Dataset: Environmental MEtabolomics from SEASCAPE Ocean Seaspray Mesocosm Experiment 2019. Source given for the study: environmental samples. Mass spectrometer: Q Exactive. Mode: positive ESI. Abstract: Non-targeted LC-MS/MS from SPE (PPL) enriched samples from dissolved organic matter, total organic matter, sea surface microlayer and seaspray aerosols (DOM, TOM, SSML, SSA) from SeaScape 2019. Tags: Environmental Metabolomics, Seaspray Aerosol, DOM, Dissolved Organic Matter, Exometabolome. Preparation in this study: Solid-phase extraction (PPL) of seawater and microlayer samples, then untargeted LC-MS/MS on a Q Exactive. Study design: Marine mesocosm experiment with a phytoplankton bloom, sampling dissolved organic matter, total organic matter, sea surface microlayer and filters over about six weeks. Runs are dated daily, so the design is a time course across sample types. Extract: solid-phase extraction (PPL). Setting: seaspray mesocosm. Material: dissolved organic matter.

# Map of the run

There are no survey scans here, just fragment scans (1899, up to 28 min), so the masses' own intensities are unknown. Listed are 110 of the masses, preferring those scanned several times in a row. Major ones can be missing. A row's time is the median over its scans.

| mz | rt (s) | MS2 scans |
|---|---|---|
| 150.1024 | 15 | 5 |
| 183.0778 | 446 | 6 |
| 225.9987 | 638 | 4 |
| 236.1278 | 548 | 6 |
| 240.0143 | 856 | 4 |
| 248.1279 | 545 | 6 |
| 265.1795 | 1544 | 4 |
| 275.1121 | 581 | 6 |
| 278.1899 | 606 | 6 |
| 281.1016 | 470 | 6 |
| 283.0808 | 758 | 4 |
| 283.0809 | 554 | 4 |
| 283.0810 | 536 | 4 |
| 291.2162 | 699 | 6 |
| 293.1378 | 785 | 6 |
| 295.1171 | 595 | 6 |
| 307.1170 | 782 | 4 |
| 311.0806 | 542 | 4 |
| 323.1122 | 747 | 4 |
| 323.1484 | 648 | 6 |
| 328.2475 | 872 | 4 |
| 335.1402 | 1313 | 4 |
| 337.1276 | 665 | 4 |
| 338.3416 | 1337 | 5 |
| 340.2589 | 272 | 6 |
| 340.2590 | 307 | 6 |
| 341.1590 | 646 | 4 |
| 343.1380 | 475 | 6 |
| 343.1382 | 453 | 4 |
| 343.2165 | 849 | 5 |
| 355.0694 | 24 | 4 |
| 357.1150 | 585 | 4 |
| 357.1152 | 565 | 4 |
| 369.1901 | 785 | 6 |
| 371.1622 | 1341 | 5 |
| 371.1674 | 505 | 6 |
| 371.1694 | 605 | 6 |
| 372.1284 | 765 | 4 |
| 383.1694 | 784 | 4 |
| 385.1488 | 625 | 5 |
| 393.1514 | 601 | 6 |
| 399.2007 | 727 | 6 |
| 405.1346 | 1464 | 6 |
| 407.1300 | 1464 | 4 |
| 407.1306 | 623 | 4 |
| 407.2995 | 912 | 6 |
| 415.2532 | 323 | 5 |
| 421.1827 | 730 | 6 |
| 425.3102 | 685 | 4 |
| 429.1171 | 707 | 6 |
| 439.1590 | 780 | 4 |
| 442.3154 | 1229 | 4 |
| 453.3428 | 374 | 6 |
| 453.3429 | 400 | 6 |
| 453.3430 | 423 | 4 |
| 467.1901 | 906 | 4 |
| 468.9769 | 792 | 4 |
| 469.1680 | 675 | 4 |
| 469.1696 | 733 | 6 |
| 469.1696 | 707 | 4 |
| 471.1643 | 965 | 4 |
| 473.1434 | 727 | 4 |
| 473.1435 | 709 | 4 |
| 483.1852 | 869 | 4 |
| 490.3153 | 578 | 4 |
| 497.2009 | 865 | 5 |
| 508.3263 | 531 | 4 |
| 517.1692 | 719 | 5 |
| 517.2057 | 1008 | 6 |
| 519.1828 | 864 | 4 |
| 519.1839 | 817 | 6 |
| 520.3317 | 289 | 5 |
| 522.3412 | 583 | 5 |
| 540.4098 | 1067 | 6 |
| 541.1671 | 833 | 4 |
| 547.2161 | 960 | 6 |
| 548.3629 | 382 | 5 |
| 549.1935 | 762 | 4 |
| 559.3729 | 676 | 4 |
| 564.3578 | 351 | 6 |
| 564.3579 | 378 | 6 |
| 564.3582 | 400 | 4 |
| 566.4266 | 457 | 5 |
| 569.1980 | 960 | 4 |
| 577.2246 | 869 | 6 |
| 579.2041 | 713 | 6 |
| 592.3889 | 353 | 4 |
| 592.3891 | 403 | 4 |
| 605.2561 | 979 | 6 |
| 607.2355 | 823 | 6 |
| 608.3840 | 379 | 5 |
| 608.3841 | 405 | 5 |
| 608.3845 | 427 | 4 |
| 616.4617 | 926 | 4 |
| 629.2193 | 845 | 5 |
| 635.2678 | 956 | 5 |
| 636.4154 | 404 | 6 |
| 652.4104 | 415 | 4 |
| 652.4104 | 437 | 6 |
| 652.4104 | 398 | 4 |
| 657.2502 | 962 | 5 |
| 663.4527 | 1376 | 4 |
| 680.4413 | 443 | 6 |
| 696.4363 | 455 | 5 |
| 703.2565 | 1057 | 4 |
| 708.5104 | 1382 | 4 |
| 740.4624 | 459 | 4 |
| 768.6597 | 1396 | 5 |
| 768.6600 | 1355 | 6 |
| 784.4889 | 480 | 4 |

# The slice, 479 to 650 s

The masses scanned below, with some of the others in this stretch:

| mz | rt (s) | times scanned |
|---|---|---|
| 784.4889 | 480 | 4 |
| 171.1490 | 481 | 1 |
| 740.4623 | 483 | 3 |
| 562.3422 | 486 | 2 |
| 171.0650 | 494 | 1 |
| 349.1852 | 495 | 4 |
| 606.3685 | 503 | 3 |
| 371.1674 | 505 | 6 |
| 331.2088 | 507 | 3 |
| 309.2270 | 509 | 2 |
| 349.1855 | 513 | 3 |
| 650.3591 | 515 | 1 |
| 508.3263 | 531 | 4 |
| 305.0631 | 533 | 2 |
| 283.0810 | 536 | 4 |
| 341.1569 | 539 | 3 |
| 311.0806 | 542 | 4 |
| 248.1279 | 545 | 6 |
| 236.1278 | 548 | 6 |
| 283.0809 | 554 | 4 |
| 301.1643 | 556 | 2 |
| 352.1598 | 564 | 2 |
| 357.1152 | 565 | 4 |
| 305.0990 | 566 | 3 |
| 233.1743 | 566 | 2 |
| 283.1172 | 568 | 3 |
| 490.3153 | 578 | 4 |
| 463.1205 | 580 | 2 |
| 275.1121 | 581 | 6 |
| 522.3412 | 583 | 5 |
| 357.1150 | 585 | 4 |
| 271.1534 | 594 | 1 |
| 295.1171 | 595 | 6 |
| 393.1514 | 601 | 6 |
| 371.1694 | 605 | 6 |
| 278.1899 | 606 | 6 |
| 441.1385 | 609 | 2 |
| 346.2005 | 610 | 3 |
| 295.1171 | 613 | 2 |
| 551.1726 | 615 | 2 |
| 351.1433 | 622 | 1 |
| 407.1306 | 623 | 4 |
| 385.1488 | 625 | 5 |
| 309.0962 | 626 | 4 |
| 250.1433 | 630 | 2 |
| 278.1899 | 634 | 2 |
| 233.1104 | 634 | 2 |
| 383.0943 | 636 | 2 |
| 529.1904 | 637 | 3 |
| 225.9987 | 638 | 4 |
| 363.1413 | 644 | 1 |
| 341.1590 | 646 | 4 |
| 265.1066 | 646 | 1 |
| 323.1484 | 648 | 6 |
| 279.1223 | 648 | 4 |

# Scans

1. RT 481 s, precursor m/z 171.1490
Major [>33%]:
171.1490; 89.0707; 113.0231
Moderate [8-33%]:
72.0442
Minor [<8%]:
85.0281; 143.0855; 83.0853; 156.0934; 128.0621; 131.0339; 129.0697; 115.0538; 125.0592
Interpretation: Ion C9H19N2O+, likely [M+H]+ of C9H18N2O; structure open. (p = 0.99).
Peaks: 171.1490 precursor; 89.0707 C3H9N2O+ (C6H10 lost); 83.0853 C6H11+ (C3H8N2O lost); 72.0442 C3H6NO+ (C6H13N lost)

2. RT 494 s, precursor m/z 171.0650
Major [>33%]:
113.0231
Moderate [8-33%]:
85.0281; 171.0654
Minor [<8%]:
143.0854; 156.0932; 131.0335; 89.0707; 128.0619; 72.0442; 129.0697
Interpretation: Ion formula C8H11O4+; adduct and structure open. (p = 0.99).
Peaks: 171.0654 precursor; 131.0335 C5H7O4+ (C3H4 lost); 113.0231 C5H5O3+ (C3H6O lost); 85.0281 C4H5O2+ (C4H6O2 lost)

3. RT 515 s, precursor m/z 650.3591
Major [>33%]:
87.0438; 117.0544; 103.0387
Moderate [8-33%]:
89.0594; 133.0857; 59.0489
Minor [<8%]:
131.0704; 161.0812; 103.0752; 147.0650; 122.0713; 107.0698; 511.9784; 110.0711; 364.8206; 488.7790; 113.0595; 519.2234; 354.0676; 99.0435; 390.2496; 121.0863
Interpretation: Ion C27H56NO16+, likely [M+NH4]+ of C27H52O16; structure open. (p = 0.95). Class: Carboxylic acids and derivatives.
Peaks: 161.0812 C7H13O4+; 133.0857 C6H13O3+; 131.0704 C6H11O3+; 117.0544 C5H9O3+; 103.0387 C4H7O3+; 89.0594 C4H9O2+; 87.0438 C4H7O2+; 59.0489 C3H7O+

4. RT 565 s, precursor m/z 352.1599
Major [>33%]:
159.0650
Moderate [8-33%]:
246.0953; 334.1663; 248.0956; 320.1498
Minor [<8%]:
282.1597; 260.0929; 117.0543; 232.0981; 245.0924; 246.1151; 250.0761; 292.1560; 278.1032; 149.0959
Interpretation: Ion C14H26NO9+, likely [M+NH4]+ of C14H22O9; structure open. A better scan would help confirm this. (p = 0.92).
Chance of each structure for C14H22O9 [M+NH4]+: 0.16 [2-acetyloxy-3-(2,3-diacetyloxypropoxy)propyl] acetate, CC(=O)OCC(COCC(COC(C)=O)OC(C)=O)OC(C)=O; 0.09 CC(=O)OCC(COC(C)=O)OC(COC(C)=O)COC(C)=O; 0.03 CC(=O)OCC(COC(C)=O)OCC(COC(C)=O)OC(C)=O; 0.72 other
Peaks: 159.0650 C7H11O4+; 149.0959 C10H13O+; 117.0543 C5H9O3+

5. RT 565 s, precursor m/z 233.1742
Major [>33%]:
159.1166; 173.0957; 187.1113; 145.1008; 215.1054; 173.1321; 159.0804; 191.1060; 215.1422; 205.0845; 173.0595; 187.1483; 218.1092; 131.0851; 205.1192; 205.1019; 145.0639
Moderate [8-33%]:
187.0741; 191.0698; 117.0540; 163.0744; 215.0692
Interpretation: Fragments with one fitting formula: 117.0540 C5H9O3+. No confident formula. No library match.

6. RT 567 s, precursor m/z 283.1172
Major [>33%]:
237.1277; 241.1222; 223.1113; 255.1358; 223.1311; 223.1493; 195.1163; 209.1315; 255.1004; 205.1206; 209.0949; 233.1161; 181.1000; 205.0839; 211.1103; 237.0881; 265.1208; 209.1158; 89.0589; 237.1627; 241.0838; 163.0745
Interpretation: Ion formula probably C14H19O6+. A better scan would help confirm this.

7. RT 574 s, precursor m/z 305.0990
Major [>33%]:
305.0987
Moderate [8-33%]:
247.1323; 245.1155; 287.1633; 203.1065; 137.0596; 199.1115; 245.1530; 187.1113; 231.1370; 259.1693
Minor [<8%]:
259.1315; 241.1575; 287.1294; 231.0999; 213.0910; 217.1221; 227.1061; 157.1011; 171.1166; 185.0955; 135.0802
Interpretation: Ion formula probably C14H18NaO6+. A better scan would help confirm this.

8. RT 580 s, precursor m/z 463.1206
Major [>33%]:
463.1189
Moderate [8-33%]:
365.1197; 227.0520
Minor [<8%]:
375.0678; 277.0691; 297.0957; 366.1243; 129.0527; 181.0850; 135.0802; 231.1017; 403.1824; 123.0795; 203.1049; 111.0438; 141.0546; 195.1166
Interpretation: Ion C20H24NaO11+, likely [M+Na]+ of C20H24O11; structure open. (p = 0.91). Class: Carboxylic acids and derivatives.
Chance of each structure for C20H24O11 [M+Na]+: 0.13 O=C(O)C=CC(=O)OCCOCCOC(=O)c1ccccc1C(=O)OCCOCCO (in silico); 0.87 other
Peaks: 463.1189 precursor; 375.0678 C16H16NaO9+ (C4H8O2 lost); 365.1197 C16H22NaO8+ (C4H2O3 lost); 297.0957 C14H17O7+; 277.0691 C14H13O6+; 231.1017 C14H15O3+; 227.0520 C8H12NaO6+; 195.1166 C15H15+; 181.0850 C10H13O3+; 141.0546 C7H9O3+; 135.0802 C9H11O+; 129.0527 C4H10NaO3+; 123.0795 C8H11O+; 111.0438 C6H7O2+

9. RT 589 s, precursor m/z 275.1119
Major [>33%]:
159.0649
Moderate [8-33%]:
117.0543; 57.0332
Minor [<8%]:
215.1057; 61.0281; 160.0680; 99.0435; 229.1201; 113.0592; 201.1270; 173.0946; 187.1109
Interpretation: Ion formula C12H19O7+; adduct and structure open. Possibly formed in the source. (p = 0.95).
Peaks: 159.0649 C7H11O4+; 117.0543 C5H9O3+; 57.0332 C3H5O+

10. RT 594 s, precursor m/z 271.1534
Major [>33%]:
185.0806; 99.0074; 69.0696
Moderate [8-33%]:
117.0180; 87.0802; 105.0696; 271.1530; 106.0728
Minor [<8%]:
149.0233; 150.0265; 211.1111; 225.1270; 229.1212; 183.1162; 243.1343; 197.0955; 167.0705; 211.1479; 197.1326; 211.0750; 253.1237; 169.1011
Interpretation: Ion formula probably C14H23O5+. (p = 0.57).
Peaks: 271.1530 precursor; 185.0806 C9H13O4+ (C5H10O lost); 149.0233 C8H5O3+; 117.0180 C4H5O4+; 105.0696 C8H9+; 99.0074 C4H3O3+; 87.0802 C5H11O+; 69.0696 C5H9+

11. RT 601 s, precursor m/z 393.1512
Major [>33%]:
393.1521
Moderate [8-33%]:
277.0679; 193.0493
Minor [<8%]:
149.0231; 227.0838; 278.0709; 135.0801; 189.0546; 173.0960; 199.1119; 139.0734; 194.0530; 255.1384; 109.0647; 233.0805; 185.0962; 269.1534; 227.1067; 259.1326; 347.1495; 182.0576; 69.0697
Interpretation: Ion formula probably C18H26NaO8+. (p = 0.51).
Peaks: 393.1521 precursor; 277.0679 C12H14NaO6+; 259.1326 C16H19O3+; 255.1384 C17H19O2+; 233.0805 C13H13O4+; 227.1067 C15H15O2+; 199.1119 C14H15O+; 193.0493 C10H9O4+; 189.0546 C11H9O3+; 185.0962 C13H13O+; 173.0960 C12H13O+; 149.0231 C8H5O3+; 139.0734 C6H12NaO2+; 135.0801 C9H11O+; 109.0647 C7H9O+

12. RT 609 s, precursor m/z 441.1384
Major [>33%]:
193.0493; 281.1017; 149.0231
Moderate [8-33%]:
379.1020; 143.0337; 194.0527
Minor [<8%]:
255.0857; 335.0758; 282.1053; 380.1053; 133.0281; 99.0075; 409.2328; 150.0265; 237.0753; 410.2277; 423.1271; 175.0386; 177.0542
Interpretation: Ion C20H25O11+, likely [M+H]+ of C20H24O11; structure open. (p = 0.89).
Peaks: 379.1020 C18H19O9+ (C2H6O2 lost); 335.0758 C16H15O8+; 281.1017 C14H17O6+; 255.0857 C12H15O6+; 193.0493 C10H9O4+; 149.0231 C8H5O3+; 143.0337 C6H7O4+

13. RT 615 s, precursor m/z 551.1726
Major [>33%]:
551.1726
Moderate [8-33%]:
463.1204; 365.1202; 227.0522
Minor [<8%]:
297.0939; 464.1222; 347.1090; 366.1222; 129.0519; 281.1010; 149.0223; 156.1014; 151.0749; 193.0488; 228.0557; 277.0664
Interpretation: Ion C24H32NaO13+, likely [M+Na]+ of C24H32O13; structure open. (p = 0.93).
Peaks: 551.1726 precursor; 463.1204 C20H24NaO11+ (C4H8O2 lost); 365.1202 C16H22NaO8+; 347.1090 C16H20NaO7+; 297.0939 C12H18NaO7+; 281.1010 C14H17O6+; 227.0522 C8H12NaO6+; 193.0488 C10H9O4+; 151.0749 C9H11O2+; 149.0223 C8H5O3+; 129.0519 C4H10NaO3+

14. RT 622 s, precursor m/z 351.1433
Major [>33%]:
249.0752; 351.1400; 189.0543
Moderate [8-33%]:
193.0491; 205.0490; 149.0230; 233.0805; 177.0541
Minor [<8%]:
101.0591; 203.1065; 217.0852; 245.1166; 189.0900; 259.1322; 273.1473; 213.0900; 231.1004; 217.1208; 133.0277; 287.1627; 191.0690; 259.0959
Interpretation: Candidate ion formulas, none certain: C18H23O7+ 0.86. If right, neutral C18H22O7, [M+H]+. Assuming C18H23O7+: peaks explained: 273.1473 C17H21O3+, 259.1322 C16H19O3+, 259.0959 C15H15O4+, 249.0752 C13H13O5+, 245.1166 C15H17O3+, 233.0805 C13H13O4+, 231.1004 C14H15O3+, 217.0852 C13H13O3+, 213.0900 C14H13O2+, 205.0490 C11H9O4+, 203.1065 C13H15O2+, 193.0491 C10H9O4+, 191.0690 C11H11O3+, 189.0900 C12H13O2+, 189.0543 C11H9O3+, 177.0541 C10H9O3+, 149.0230 C8H5O3+, 133.0277 C8H5O2+, 101.0591 C5H9O2+. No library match.

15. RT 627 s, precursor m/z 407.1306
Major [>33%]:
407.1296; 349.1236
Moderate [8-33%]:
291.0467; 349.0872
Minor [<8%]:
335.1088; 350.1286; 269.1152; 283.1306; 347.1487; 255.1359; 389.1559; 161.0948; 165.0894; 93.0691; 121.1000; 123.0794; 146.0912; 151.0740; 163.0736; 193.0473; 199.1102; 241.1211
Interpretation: Ion C18H24NaO9+, likely [M+Na]+ of C18H24O9; structure open.

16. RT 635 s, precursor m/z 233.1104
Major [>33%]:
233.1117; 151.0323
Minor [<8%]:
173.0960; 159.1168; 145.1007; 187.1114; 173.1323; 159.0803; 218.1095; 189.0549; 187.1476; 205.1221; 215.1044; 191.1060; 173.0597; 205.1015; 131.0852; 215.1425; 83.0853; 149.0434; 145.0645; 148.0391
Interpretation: Candidate ion formulas, none certain: C13H17N2S+ 0.53. If right, neutral C13H16N2S, [M+H]+. Assuming C13H17N2S+: assigned ions: 173.1323 C13H17+, 159.1168 C12H15+, 151.0323 C7H7N2S+, 145.1007 C11H13+. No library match.

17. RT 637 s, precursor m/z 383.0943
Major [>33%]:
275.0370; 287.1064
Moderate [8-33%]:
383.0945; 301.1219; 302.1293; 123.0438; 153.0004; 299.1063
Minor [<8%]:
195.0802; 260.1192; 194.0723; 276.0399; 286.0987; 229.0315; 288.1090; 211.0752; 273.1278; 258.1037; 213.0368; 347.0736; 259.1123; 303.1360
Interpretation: Ion formula C21H19O5S+; adduct and structure open. (p = 0.96). Class: Benzene and substituted derivatives.
Peaks: 383.0945 precursor; 302.1293 C21H18O2+•; 301.1219 C21H17O2+ (H2O3S lost); 299.1063 C21H15O2+; 287.1064 C20H15O2+ (CH4O3S lost); 275.0370 C14H11O4S+; 195.0802 C14H11O+; 153.0004 C7H5O2S+; 123.0438 C7H7O2+

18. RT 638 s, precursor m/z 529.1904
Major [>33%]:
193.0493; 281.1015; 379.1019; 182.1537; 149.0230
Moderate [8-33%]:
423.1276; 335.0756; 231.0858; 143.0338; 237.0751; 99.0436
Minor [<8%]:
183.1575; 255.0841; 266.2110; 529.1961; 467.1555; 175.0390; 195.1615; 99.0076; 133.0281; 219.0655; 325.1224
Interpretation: Ion C24H33O13+, likely [M+H]+ of C24H32O13; structure open. (p = 0.80).
Peaks: 529.1961 precursor; 423.1276 C20H23O10+; 379.1019 C18H19O9+; 335.0756 C16H15O8+; 281.1015 C14H17O6+; 237.0751 C12H13O5+; 231.0858 C10H15O6+; 193.0493 C10H9O4+; 149.0230 C8H5O3+; 143.0338 C6H7O4+; 99.0436 C5H7O2+

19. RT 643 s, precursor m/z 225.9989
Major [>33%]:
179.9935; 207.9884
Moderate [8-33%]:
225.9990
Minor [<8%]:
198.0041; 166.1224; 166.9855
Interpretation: [M+H]+ of C9H7NO2S2, probably 2-(1,3-benzothiazol-2-ylsulfanyl)acetic acid, O=C(O)CSc1nc2ccccc2s1. (p = 0.79). Class: Benzothiazoles.
Chance of each structure for C9H7NO2S2 [M+H]+: 0.79 2-(1,3-benzothiazol-2-ylsulfanyl)acetic acid, O=C(O)CSc1nc2ccccc2s1; 0.21 other
Peaks: 225.9990 precursor; 207.9884 C9H6NOS2+ (H2O lost); 198.0041 C8H8NOS2+ (CO lost); 179.9935 C8H6NS2+ (CH2O2 lost)

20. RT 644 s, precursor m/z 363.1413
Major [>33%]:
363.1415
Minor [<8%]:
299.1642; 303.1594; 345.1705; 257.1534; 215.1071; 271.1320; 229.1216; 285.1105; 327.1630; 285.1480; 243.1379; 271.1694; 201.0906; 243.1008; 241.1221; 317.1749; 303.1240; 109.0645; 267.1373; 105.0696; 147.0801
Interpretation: Ion C17H24NaO7+, likely [M+Na]+ of C17H24O7; structure open. (p = 0.89). Class: Benzene and substituted derivatives. This ion alone may not settle the call.
Peaks: 363.1415 precursor; 285.1105 C17H17O4+; 271.1320 C17H19O3+; 243.1379 C16H19O2+; 243.1008 C15H15O3+; 241.1221 C16H17O2+; 229.1216 C15H17O2+; 215.1071 C14H15O2+; 201.0906 C13H13O2+; 147.0801 C10H11O+; 109.0645 C7H9O+; 105.0696 C8H9+

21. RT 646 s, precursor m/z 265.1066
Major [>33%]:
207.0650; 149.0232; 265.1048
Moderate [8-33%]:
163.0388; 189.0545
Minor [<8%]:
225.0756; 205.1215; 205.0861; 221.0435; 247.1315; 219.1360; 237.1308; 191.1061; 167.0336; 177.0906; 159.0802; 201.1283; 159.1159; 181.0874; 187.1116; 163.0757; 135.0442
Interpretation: Ion formula C14H17O5+; adduct and structure open. (p = 1.00).
Peaks: 265.1048 precursor; 225.0756 C11H13O5+ (C3H4 lost); 207.0650 C11H11O4+ (C3H6O lost); 189.0545 C11H9O3+ (C3H8O2 lost); 163.0388 C9H7O3+; 149.0232 C8H5O3+

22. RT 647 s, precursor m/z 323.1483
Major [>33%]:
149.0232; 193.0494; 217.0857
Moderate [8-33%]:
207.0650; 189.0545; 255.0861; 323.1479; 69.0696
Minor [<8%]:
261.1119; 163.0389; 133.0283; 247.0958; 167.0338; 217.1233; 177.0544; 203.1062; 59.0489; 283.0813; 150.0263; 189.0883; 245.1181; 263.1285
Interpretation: Ion C17H23O6+, likely [M+H]+ of C17H22O6; structure open. (p = 0.85). Class: Benzene and substituted derivatives.
Peaks: 323.1479 precursor; 261.1119 C15H17O4+ (C2H6O2 lost); 255.0861 C12H15O6+ (C5H8 lost); 217.0857 C13H13O3+; 207.0650 C11H11O4+; 193.0494 C10H9O4+; 189.0545 C11H9O3+; 163.0389 C9H7O3+; 149.0232 C8H5O3+; 133.0283 C8H5O2+; 69.0696 C5H9+

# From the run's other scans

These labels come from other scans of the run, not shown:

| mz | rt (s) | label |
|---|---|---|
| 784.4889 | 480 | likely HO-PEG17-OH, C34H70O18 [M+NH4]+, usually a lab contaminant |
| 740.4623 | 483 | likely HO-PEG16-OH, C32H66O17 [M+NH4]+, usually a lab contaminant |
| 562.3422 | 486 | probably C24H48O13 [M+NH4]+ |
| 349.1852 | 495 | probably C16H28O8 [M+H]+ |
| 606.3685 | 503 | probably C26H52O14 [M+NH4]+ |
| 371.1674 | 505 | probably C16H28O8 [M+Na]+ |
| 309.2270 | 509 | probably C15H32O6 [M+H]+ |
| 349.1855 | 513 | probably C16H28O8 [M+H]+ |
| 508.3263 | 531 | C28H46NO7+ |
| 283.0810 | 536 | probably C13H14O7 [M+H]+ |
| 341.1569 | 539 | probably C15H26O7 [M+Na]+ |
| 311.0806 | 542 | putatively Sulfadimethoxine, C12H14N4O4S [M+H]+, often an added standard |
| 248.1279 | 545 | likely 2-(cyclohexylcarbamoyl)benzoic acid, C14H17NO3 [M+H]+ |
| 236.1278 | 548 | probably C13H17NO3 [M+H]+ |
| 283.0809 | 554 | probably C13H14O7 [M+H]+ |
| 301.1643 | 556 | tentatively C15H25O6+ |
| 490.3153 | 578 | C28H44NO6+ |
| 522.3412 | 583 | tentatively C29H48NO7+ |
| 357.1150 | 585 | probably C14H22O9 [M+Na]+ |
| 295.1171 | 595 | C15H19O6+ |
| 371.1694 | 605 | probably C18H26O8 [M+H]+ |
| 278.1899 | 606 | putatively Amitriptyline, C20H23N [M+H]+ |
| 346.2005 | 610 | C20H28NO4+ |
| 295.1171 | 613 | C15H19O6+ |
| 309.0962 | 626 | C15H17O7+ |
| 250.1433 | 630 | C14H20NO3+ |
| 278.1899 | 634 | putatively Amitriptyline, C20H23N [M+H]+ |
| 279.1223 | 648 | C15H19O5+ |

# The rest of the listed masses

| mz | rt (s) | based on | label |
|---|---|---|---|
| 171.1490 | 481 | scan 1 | probably C9H18N2O [M+H]+ |
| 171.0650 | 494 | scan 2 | C8H11O4+ |
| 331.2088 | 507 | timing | probably [M+Na]+ of the molecule that gives 309.2270 (C15H32O6) |
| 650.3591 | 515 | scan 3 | probably C27H52O16 [M+NH4]+ |
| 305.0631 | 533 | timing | probably [M+Na]+ of the molecule that gives 283.0810 (C13H14O7) |
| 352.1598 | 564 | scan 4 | probably C14H22O9 [M+NH4]+ |
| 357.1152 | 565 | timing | probably [M+Na]+ of the molecule that gives 352.1598 (C14H22O9) |
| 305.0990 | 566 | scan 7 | tentatively C14H18NaO6+ |
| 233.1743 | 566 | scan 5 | unassigned |
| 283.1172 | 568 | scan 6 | tentatively C14H19O6+ |
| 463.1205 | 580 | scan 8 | probably C20H24O11 [M+Na]+ |
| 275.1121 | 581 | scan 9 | probably C12H19O7+ |
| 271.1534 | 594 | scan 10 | tentatively C14H23O5+ |
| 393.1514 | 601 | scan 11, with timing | probably [M+Na]+ of the molecule that gives 371.1694 (C18H26O8) |
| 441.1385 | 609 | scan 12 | probably C20H24O11 [M+H]+ |
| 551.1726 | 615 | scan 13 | probably C24H32O13 [M+Na]+ |
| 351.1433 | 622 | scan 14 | unassigned |
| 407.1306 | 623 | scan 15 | probably C18H24O9 [M+Na]+ |
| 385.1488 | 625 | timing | probably [M+H]+ of the molecule that gives 407.1306 (C18H24O9) |
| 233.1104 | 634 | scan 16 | unassigned |
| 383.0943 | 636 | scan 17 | C21H19O5S+ |
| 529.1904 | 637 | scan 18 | probably C24H32O13 [M+H]+ |
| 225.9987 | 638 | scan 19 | likely 2-(1,3-benzothiazol-2-ylsulfanyl)acetic acid, C9H7NO2S2 [M+H]+, usually a lab contaminant |
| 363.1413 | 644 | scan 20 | probably C17H24O7 [M+Na]+ |
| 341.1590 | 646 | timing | probably [M+H]+ of the molecule that gives 363.1413 (C17H24O7) |
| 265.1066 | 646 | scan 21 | C14H17O5+ |
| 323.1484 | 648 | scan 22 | probably C17H22O6 [M+H]+ |

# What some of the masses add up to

- At 509 s, 2 masses probably come from one molecule, C15H32O6: 309.2270 [M+H]+ and 331.2088 [M+Na]+.
- At 536 s, 2 masses probably come from one molecule, C13H14O7: 283.0810 [M+H]+ and 305.0631 [M+Na]+.
- At 564 s, 2 masses probably come from one molecule, C14H22O9: 352.1598 [M+NH4]+ and 357.1152 [M+Na]+.
- At 605 s, 2 masses probably come from one molecule, C18H26O8: 371.1694 [M+H]+ and 393.1514 [M+Na]+.
- At 623 s, 2 masses probably come from one molecule, C18H24O9: 407.1306 [M+Na]+ and 385.1488 [M+H]+.
- At 644 s, 2 masses probably come from one molecule, C17H24O7: 363.1413 [M+Na]+ and 341.1590 [M+H]+.